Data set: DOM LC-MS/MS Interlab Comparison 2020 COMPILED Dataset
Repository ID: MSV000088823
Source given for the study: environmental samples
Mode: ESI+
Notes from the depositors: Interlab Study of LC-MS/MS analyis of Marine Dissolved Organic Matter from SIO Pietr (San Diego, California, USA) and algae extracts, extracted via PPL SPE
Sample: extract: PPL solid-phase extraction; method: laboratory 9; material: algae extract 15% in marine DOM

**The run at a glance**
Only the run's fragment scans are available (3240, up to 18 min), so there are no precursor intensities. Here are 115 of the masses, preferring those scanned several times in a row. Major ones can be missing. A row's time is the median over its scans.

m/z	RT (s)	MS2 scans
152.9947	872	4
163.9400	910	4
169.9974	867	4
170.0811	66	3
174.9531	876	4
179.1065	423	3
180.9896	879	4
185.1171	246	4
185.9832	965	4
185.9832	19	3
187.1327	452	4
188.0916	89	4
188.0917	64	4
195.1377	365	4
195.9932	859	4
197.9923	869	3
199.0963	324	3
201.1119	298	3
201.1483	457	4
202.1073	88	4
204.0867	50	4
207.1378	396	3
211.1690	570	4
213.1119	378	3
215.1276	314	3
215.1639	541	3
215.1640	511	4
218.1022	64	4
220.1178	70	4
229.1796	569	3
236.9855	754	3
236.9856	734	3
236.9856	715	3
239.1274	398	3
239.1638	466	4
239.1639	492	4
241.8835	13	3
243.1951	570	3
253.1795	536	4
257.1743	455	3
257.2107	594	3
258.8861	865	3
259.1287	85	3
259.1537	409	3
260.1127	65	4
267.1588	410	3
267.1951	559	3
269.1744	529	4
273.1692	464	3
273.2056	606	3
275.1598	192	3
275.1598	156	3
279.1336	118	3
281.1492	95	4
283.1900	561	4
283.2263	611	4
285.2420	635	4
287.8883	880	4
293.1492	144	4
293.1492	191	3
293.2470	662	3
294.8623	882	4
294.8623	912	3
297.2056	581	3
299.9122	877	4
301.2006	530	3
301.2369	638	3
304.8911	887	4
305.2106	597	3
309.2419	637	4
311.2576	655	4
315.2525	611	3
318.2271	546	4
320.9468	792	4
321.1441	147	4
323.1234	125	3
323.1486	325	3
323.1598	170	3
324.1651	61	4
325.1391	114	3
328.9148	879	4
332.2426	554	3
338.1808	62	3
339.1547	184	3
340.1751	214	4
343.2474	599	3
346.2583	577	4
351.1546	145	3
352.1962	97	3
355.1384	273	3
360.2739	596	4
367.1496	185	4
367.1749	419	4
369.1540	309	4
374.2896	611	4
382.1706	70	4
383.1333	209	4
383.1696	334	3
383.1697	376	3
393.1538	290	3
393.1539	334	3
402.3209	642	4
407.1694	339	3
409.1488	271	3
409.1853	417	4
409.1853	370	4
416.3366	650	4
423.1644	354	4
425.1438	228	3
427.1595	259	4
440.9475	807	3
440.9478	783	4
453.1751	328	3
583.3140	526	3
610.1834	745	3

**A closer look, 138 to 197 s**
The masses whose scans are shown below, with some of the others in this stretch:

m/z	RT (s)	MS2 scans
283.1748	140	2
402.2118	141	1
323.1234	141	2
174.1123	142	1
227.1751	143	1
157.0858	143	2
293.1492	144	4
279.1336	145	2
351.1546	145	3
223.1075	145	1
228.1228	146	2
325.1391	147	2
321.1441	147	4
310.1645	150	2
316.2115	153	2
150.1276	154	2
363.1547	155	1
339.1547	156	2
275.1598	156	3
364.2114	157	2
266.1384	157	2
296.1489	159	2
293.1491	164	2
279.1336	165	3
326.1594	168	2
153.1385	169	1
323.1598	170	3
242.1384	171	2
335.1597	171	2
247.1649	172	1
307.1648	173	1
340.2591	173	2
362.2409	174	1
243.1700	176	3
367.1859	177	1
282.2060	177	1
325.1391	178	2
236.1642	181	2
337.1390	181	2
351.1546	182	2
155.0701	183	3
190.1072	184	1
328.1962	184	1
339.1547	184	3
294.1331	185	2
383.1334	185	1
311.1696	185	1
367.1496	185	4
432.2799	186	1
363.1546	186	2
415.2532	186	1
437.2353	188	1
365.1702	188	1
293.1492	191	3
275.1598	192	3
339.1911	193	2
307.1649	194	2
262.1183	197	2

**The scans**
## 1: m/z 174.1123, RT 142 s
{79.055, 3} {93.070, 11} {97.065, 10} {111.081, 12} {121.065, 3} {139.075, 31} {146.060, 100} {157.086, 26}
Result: Ion C8H16NO3+, likely [M+NH4]+ of C8H12O3; structure open.

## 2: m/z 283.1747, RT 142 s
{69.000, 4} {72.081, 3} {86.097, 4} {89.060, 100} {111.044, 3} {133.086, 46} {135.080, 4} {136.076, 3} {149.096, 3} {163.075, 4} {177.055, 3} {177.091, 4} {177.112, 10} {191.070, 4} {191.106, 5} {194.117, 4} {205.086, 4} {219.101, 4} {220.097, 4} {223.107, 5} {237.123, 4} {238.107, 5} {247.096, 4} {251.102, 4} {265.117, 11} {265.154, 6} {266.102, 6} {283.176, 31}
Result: Likely Hexaethylene glycol, OCCOCCOCCOCCOCCOCCO (C12H26O7, [M+H]+). Likely class: Organooxygen compounds. This scan alone may not settle the call.
Peaks: m/z 89.060 C4H9O2+ | m/z 133.086 C6H13O3+ | m/z 135.080 C9H11O+ | m/z 177.112 C8H17O4+ | m/z 283.176 C12H27O7+ (precursor)
Structure candidates for C12H26O7 [M+H]+, most likely first: 0.82 Hexaethylene glycol, OCCOCCOCCOCCOCCOCCO | 0.18 none of these

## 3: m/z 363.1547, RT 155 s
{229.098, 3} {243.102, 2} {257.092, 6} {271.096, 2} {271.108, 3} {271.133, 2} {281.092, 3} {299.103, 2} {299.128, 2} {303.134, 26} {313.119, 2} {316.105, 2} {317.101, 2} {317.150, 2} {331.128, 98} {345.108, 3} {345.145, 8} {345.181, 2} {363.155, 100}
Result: Ion C18H23N2O6+, likely [M+H]+ of C18H22N2O6; structure open.

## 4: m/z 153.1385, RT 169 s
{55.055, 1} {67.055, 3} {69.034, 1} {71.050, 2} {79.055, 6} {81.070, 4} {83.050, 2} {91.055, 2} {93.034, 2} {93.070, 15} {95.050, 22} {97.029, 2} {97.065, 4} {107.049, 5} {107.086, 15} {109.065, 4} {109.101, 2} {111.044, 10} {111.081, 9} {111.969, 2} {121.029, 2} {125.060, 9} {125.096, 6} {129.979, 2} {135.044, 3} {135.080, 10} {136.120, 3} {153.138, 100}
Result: Ion formula probably C9H17N2+.

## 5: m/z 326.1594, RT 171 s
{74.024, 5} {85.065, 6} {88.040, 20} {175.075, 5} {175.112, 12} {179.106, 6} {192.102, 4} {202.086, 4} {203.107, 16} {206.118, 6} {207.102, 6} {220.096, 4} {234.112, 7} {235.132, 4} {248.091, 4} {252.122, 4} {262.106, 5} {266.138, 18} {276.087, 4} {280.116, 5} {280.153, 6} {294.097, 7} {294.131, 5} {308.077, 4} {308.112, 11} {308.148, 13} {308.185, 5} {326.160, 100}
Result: Ion C16H24NO6+, likely [M+H]+ of C16H23NO6; structure open. Likely class: Carboxylic acids and derivatives.
Peaks: m/z 74.024 C2H4NO2+ | m/z 85.065 C5H9O+ | m/z 88.040 C3H6NO2+ | m/z 175.075 C11H11O2+ | m/z 175.112 C12H15O+ | m/z 179.106 C11H15O2+ | m/z 192.102 C11H14NO2+ | m/z 203.107 C13H15O2+ | m/z 206.118 C12H16NO2+ | m/z 207.102 C12H15O3+ | m/z 220.096 C12H14NO3+ | m/z 234.112 C13H16NO3+ (loss of C3H8O3) | m/z 266.138 C14H20NO4+ (loss of C2H4O2) | m/z 326.160 C16H24NO6+ (precursor)

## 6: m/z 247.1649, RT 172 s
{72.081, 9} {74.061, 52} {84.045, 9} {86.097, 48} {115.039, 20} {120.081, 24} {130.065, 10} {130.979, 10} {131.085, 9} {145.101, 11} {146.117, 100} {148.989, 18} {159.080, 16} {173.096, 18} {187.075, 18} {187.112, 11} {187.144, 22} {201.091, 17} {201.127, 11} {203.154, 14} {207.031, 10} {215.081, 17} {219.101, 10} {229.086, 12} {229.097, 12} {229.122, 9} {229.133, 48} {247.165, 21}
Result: Ion formula probably C11H23N2O4+. This ion alone may not settle the call.
Peaks: m/z 72.081 C4H10N+ | m/z 74.061 C3H8NO+ | m/z 84.045 C4H6NO+ | m/z 86.097 C5H12N+ | m/z 115.039 C5H7O3+ | m/z 120.081 C8H10N+ | m/z 130.065 C9H8N+ | m/z 131.085 C10H11+ | m/z 146.117 C7H16NO2+ | m/z 187.144 C9H19N2O2+ (loss of C2H4O2) | m/z 247.165 C11H23N2O4+ (precursor)

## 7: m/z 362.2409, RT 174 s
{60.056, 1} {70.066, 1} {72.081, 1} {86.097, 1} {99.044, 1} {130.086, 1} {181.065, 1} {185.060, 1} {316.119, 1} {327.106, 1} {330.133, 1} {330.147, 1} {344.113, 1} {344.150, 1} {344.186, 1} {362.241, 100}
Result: Likely O=C1CCCCCNC(=O)CCCCCNC(=O)CCCCCN1 (C18H33N3O3, [M+Na]+). This ion alone may not settle the call.
Peaks: m/z 70.066 C4H8N+ | m/z 72.081 C4H10N+ | m/z 86.097 C5H12N+ | m/z 99.044 C5H7O2+ | m/z 130.086 C6H12NO2+ | m/z 181.065 C13H9O+ | m/z 185.060 C12H9O2+ | m/z 362.241 C18H33N3NaO3+ (precursor)

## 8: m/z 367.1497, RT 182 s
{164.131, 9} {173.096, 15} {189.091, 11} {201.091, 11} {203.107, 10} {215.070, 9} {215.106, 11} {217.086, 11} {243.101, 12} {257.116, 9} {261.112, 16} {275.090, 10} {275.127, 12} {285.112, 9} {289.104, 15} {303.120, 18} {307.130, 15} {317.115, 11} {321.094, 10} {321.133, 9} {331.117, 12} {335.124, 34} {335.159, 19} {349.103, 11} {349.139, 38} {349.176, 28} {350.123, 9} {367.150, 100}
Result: Ion C17H23N2O7+, likely [M+H]+ of C17H22N2O7; structure open. This scan alone may not settle the call.
Peaks: m/z 164.131 C10H16N2+• | m/z 173.096 C12H13O+ | m/z 189.091 C12H13O2+ | m/z 201.091 C13H13O2+ | m/z 203.107 C13H15O2+ | m/z 215.070 C13H11O3+ | m/z 215.106 C14H15O2+ | m/z 217.086 C13H13O3+ | m/z 243.101 C15H15O3+ | m/z 289.104 C11H17N2O7+ (loss of C6H6) | m/z 307.130 C15H19N2O5+ (loss of C2H4O2) | m/z 335.124 C16H19N2O6+ (loss of CH4O) | m/z 367.150 C17H23N2O7+ (precursor)

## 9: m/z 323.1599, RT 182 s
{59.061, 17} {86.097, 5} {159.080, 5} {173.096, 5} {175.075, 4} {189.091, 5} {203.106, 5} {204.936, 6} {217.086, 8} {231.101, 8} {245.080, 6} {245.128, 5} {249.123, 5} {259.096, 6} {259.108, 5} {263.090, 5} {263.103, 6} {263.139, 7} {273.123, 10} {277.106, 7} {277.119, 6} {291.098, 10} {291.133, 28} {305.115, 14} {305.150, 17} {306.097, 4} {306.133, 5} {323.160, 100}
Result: Ion formula probably C16H23N2O5+.
Peaks: m/z 59.061 C2H7N2+ | m/z 86.097 C5H12N+ | m/z 159.080 C11H11O+ | m/z 173.096 C12H13O+ | m/z 175.075 C11H11O2+ | m/z 189.091 C12H13O2+ | m/z 203.106 C13H15O2+ | m/z 217.086 C13H13O3+ | m/z 231.101 C14H15O3+ (loss of C2H8N2O2) | m/z 245.128 C14H17N2O2+ (loss of C2H6O3) | m/z 249.123 C13H17N2O3+ (loss of C3H6O2) | m/z 259.108 C14H15N2O3+ | m/z 263.103 C13H15N2O4+ (loss of C3H8O) | m/z 263.139 C14H19N2O3+ (loss of C2H4O2) | m/z 273.123 C15H17N2O3+ | m/z 277.119 C14H17N2O4+ (loss of C2H6O) | m/z 305.150 C16H21N2O4+ (loss of H2O) | m/z 323.160 C16H23N2O5+ (precursor)

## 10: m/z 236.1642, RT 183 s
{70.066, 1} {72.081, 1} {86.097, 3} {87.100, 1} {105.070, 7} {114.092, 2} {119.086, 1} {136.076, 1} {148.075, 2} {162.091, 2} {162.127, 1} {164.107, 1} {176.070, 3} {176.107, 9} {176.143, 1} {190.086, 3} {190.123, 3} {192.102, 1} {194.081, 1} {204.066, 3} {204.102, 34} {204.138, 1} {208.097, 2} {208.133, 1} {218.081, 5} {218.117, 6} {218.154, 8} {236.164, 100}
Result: Ion C14H22NO2+, likely [M+H]+ of C14H21NO2; structure open.

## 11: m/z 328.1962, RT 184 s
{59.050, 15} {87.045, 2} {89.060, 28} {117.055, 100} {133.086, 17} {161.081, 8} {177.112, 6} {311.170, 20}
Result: Likely COC(=O)COCCOCCOCCOCCOCCO (C13H26O8, [M+NH4]+). Likely class: Carboxylic acids and derivatives.
Peaks: m/z 59.050 C3H7O+ | m/z 89.060 C4H9O2+ | m/z 117.055 C5H9O3+ | m/z 133.086 C6H13O3+ | m/z 161.081 C7H13O4+ | m/z 177.112 C8H17O4+ | m/z 311.170 C13H27O8+ (loss of NH3)
Structure candidates for C13H26O8 [M+NH4]+, most likely first: 0.73 COC(=O)COCCOCCOCCOCCOCCO | 0.27 none of these

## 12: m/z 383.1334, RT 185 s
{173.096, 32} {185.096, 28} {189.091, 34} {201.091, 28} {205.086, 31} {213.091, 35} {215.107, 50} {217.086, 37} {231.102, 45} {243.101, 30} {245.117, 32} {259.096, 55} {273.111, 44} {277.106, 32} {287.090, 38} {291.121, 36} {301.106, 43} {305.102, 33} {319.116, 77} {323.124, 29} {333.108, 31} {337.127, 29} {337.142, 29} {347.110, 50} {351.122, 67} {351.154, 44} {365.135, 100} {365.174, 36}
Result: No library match. Formula: undetermined. Fragments with one fitting formula: 173.096 C12H13O+.

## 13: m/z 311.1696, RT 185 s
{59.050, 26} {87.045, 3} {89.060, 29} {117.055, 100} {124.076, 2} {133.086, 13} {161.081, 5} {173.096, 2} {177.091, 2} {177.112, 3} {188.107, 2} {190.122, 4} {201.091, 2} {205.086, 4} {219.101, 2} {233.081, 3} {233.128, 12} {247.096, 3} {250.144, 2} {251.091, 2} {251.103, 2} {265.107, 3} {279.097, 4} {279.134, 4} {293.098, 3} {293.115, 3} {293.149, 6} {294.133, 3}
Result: Elutes with scan 11, and the two masses fit one molecule, C13H26O8, as [M+NH4]+ there and [M+H]+ here. Tentatively COC(=O)COCCOCCOCCOCCOCCO or a related isomer (C13H26O8, [M+H]+). Likely class: Carboxylic acids and derivatives.
Peaks: m/z 59.050 C3H7O+ | m/z 89.060 C4H9O2+ | m/z 117.055 C5H9O3+ | m/z 133.086 C6H13O3+ | m/z 161.081 C7H13O4+
Structure candidates for C13H26O8 [M+H]+, most likely first: 0.35 COC(=O)COCCOCCOCCOCCOCCO | 0.65 none of these

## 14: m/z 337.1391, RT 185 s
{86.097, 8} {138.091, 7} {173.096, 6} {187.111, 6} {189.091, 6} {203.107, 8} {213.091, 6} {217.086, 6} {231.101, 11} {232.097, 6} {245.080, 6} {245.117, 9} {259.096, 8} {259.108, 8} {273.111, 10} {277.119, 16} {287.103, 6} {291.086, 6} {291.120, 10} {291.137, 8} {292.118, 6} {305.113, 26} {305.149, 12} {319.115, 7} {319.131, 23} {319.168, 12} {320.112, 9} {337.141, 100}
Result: Ion C16H21N2O6+, likely [M+H]+ of C16H20N2O6; structure open.
Peaks: m/z 86.097 C5H12N+ | m/z 138.091 C8H12NO+ | m/z 173.096 C12H13O+ | m/z 187.111 C13H15O+ | m/z 189.091 C12H13O2+ | m/z 203.107 C13H15O2+ | m/z 213.091 C14H13O2+ | m/z 217.086 C13H13O3+ | m/z 231.101 C14H15O3+ | m/z 232.097 C13H14NO3+ | m/z 245.117 C15H17O3+ (loss of CH4N2O3) | m/z 259.108 C14H15N2O3+ (loss of C2H6O3) | m/z 277.119 C14H17N2O4+ (loss of C2H4O2) | m/z 287.103 C15H15N2O4+ | m/z 292.118 C15H18NO5+ (loss of CH3NO) | m/z 337.141 C16H21N2O6+ (precursor)

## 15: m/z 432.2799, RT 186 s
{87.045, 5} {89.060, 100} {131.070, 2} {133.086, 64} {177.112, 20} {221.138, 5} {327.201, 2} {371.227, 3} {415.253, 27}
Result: Likely Nonaethylene glycol, OCCOCCOCCOCCOCCOCCOCCOCCOCCO (C18H38O10, [M+NH4]+). Likely class: Organooxygen compounds.
Peaks: m/z 87.045 C4H7O2+ | m/z 89.060 C4H9O2+ | m/z 133.086 C6H13O3+ | m/z 177.112 C8H17O4+ | m/z 221.138 C10H21O5+
Structure candidates for C18H38O10 [M+NH4]+, most likely first: 0.88 Nonaethylene glycol, OCCOCCOCCOCCOCCOCCOCCOCCOCCO | 0.12 none of these

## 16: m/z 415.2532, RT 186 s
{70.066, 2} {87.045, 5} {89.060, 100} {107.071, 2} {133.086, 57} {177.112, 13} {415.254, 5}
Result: Comes out with scan 15, and together they fit one molecule, C18H38O10, as [M+NH4]+ there and [M+H]+ here. Formula C18H38O10, ion [M+H]+. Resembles Nonaethylene glycol (OCCOCCOCCOCCOCCOCCOCCOCCOCCO) but not peak for peak; possibly an isomer. Class: Organooxygen compounds.
Peaks: m/z 87.045 C4H7O2+ | m/z 89.060 C4H9O2+ | m/z 107.071 C4H11O3+ | m/z 133.086 C6H13O3+ | m/z 177.112 C8H17O4+ | m/z 415.254 C18H39O10+ (precursor)

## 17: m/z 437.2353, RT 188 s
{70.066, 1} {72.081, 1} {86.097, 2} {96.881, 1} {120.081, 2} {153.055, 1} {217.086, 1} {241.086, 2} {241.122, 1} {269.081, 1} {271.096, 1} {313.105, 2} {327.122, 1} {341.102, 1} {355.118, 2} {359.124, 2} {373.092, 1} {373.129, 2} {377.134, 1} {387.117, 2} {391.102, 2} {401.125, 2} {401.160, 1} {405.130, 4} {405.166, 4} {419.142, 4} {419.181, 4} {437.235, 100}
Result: Comes out with scan 15, and the two masses fit one molecule, C18H38O10, as [M+NH4]+ there and [M+Na]+ here. From this scan alone: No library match. Formula: undetermined. Fragments with one fitting formula: 153.055 C8H9O3+, 120.081 C8H10N+, 86.097 C5H12N+, 72.081 C4H10N+.

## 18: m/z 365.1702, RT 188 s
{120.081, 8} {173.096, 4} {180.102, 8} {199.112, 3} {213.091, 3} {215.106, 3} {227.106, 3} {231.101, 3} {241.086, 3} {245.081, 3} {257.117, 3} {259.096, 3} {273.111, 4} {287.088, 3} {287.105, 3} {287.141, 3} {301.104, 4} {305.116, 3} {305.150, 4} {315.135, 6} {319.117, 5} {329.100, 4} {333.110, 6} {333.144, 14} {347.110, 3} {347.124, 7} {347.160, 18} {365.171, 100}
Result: Ion C18H25N2O6+, likely [M+H]+ of C18H24N2O6; structure open.
Peaks: m/z 120.081 C8H10N+ | m/z 173.096 C12H13O+ | m/z 180.102 C10H14NO2+ | m/z 199.112 C14H15O+ | m/z 213.091 C14H13O2+ | m/z 215.106 C14H15O2+ | m/z 227.106 C15H15O2+ | m/z 231.101 C14H15O3+ | m/z 241.086 C15H13O3+ | m/z 245.081 C14H13O4+ | m/z 257.117 C16H17O3+ | m/z 305.150 C16H21N2O4+ (loss of C2H4O2) | m/z 315.135 C17H19N2O4+ | m/z 347.160 C18H23N2O5+ (loss of H2O) | m/z 365.171 C18H25N2O6+ (precursor)

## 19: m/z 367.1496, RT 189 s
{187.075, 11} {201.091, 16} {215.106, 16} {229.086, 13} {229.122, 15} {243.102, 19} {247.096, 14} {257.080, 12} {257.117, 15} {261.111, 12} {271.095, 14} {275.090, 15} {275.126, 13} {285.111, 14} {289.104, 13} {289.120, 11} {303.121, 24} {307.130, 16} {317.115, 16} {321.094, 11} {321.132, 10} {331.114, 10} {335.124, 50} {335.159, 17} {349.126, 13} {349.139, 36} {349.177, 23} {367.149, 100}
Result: Ion C17H23N2O7+, likely [M+H]+ of C17H22N2O7; structure open. This scan alone may not settle the call.
Peaks: m/z 187.075 C12H11O2+ | m/z 201.091 C13H13O2+ | m/z 215.106 C14H15O2+ | m/z 229.086 C14H13O3+ | m/z 229.122 C15H17O2+ | m/z 243.102 C15H15O3+ | m/z 247.096 C14H15O4+ | m/z 257.117 C16H17O3+ | m/z 289.104 C11H17N2O7+ (loss of C6H6) | m/z 307.130 C15H19N2O5+ (loss of C2H4O2) | m/z 335.124 C16H19N2O6+ (loss of CH4O) | m/z 367.149 C17H23N2O7+ (precursor)

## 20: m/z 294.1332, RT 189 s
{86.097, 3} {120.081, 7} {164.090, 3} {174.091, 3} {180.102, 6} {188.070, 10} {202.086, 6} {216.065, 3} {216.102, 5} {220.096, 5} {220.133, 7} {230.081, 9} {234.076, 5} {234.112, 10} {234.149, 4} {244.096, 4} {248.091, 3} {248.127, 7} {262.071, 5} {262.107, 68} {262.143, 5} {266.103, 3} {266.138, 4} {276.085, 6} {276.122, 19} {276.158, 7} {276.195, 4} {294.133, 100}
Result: Ion C15H20NO5+, likely [M+H]+ of C15H19NO5; structure open.
Peaks: m/z 86.097 C5H12N+ | m/z 120.081 C8H10N+ | m/z 174.091 C11H12NO+ | m/z 180.102 C10H14NO2+ | m/z 188.070 C11H10NO2+ | m/z 202.086 C12H12NO2+ (loss of C3H8O3) | m/z 216.065 C12H10NO3+ | m/z 216.102 C13H14NO2+ (loss of C2H6O3) | m/z 220.096 C12H14NO3+ (loss of C3H6O2) | m/z 220.133 C13H18NO2+ (loss of C2H2O3) | m/z 230.081 C13H12NO3+ | m/z 234.076 C12H12NO4+ (loss of C3H8O) | m/z 234.112 C13H16NO3+ (loss of C2H4O2) | m/z 262.107 C14H16NO4+ (loss of CH4O) | m/z 266.103 C13H16NO5+ (loss of C2H4) | m/z 294.133 C15H20NO5+ (precursor)

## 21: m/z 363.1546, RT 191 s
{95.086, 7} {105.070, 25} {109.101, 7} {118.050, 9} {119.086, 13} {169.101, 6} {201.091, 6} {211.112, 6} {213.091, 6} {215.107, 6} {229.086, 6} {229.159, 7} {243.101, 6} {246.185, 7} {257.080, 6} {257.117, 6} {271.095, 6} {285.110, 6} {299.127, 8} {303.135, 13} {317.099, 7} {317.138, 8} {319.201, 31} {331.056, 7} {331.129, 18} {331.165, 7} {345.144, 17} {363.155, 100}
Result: Ion C18H23N2O6+, likely [M+H]+ of C18H22N2O6; structure open. This scan alone may not settle the call.
Peaks: m/z 95.086 C7H11+ | m/z 105.070 C8H9+ | m/z 109.101 C8H13+ | m/z 118.050 C4H8NO3+ | m/z 119.086 C9H11+ | m/z 169.101 C13H13+ | m/z 201.091 C13H13O2+ | m/z 211.112 C15H15O+ | m/z 213.091 C14H13O2+ | m/z 215.107 C14H15O2+ | m/z 229.086 C14H13O3+ | m/z 229.159 C16H21O+ | m/z 243.101 C15H15O3+ | m/z 303.135 C16H19N2O4+ (loss of C2H4O2) | m/z 331.129 C17H19N2O5+ (loss of CH4O) | m/z 345.144 C18H21N2O5+ (loss of H2O) | m/z 363.155 C18H23N2O6+ (precursor)

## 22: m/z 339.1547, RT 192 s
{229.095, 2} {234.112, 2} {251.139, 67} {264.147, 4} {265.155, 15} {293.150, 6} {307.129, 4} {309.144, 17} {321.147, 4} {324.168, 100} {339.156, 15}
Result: Ion formula probably C16H23N2O6+.

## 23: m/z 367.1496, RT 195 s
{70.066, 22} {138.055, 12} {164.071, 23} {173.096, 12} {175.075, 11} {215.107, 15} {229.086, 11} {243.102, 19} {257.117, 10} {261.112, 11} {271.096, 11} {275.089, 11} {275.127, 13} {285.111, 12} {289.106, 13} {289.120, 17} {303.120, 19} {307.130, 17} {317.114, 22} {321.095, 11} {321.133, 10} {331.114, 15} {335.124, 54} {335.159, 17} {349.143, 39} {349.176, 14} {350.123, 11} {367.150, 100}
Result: Ion C17H23N2O7+, likely [M+H]+ of C17H22N2O7; structure open.
Peaks: m/z 70.066 C4H8N+ | m/z 138.055 C7H8NO2+ | m/z 164.071 C9H10NO2+ | m/z 173.096 C12H13O+ | m/z 175.075 C11H11O2+ | m/z 215.107 C14H15O2+ | m/z 229.086 C14H13O3+ | m/z 243.102 C15H15O3+ | m/z 289.120 C15H17N2O4+ (loss of C2H6O3) | m/z 303.120 C12H19N2O7+ (loss of C5H4) | m/z 307.130 C15H19N2O5+ (loss of C2H4O2) | m/z 317.114 C16H17N2O5+ | m/z 335.124 C16H19N2O6+ (loss of CH4O) | m/z 350.123 C17H20NO7+ (loss of NH3) | m/z 367.150 C17H23N2O7+ (precursor)

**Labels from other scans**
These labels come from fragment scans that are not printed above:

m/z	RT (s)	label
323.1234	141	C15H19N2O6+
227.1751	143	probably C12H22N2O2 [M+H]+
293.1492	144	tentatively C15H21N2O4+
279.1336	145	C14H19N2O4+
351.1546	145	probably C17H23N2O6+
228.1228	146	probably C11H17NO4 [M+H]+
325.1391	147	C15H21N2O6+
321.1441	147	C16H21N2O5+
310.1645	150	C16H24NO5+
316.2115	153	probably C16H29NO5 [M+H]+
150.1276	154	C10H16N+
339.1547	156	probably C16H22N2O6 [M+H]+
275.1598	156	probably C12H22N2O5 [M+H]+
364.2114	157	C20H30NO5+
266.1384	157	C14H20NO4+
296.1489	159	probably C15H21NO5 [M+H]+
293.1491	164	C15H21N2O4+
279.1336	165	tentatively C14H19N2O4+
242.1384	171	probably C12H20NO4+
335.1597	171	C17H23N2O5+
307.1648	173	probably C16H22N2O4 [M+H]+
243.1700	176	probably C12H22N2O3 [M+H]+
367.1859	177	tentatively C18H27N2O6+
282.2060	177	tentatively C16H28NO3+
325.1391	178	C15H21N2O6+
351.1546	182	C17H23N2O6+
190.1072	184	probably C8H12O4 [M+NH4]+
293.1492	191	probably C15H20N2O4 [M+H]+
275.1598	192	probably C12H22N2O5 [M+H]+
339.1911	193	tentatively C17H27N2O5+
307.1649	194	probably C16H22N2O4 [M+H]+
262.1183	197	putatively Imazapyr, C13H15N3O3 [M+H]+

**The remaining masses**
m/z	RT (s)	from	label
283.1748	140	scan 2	likely Hexaethylene glycol, C12H26O7 [M+H]+, usually a lab contaminant
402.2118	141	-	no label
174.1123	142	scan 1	probably C8H12O3 [M+NH4]+
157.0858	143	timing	probably [M+H]+ of the molecule that gives 174.1123 (C8H12O3)
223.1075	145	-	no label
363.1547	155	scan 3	probably C18H22N2O6 [M+H]+
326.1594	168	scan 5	probably C16H23NO6 [M+H]+
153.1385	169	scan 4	tentatively C9H17N2+
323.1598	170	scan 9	tentatively C16H23N2O5+
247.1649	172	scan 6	tentatively C11H23N2O4+
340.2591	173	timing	probably [M+H]+ of the molecule that gives 362.2409 (likely O=C1CCCCCNC(=O)CCCCCNC(=O)CCCCCN1), usually a lab contaminant
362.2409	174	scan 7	likely O=C1CCCCCNC(=O)CCCCCNC(=O)CCCCCN1, C18H33N3O3 [M+Na]+, usually a lab contaminant
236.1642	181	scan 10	probably C14H21NO2 [M+H]+
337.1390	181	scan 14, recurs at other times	probably C16H20N2O6 [M+H]+ (perhaps background, or a peak's tail)
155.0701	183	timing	probably [M+H-H2O]+ of the molecule that gives 190.1072 (C8H12O4)
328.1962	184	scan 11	likely COC(=O)COCCOCCOCCOCCOCCO, C13H26O8 [M+NH4]+, usually a lab contaminant
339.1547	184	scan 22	tentatively C16H23N2O6+
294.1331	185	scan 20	probably C15H19NO5 [M+H]+
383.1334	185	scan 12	no label
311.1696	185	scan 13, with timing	probably [M+H]+ of the molecule that gives 328.1962 (likely COC(=O)COCCOCCOCCOCCOCCO), usually a lab contaminant
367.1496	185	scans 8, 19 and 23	probably C17H22N2O7 [M+H]+
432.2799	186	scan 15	likely Nonaethylene glycol, C18H38O10 [M+NH4]+, usually a lab contaminant
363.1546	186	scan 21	probably C18H22N2O6 [M+H]+
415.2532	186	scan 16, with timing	probably [M+H]+ of the molecule that gives 432.2799 (likely Nonaethylene glycol), usually a lab contaminant
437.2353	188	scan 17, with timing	probably [M+Na]+ of the molecule that gives 432.2799 (likely Nonaethylene glycol), usually a lab contaminant
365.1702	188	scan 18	probably C18H24N2O6 [M+H]+

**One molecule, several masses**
- At 142 s, 2 masses probably come from one molecule, C8H12O3: 174.1123 [M+NH4]+ and 157.0858 [M+H]+.
- At 174 s, 2 masses probably come from one molecule, likely O=C1CCCCCNC(=O)CCCCCNC(=O)CCCCCN1 (C18H33N3O3), usually a lab contaminant: 362.2409 [M+Na]+ and 340.2591 [M+H]+.
- At 184 s, 2 masses probably come from one molecule, C8H12O4: 190.1072 [M+NH4]+ and 155.0701 [M+H-H2O]+.
- At 184 s, 2 masses probably come from one molecule, likely COC(=O)COCCOCCOCCOCCOCCO (C13H26O8), usually a lab contaminant: 328.1962 [M+NH4]+ and 311.1696 [M+H]+.
- At 186 s, 3 masses probably come from one molecule, likely Nonaethylene glycol (C18H38O10), usually a lab contaminant: 432.2799 [M+NH4]+, 415.2532 [M+H]+ and 437.2353 [M+Na]+.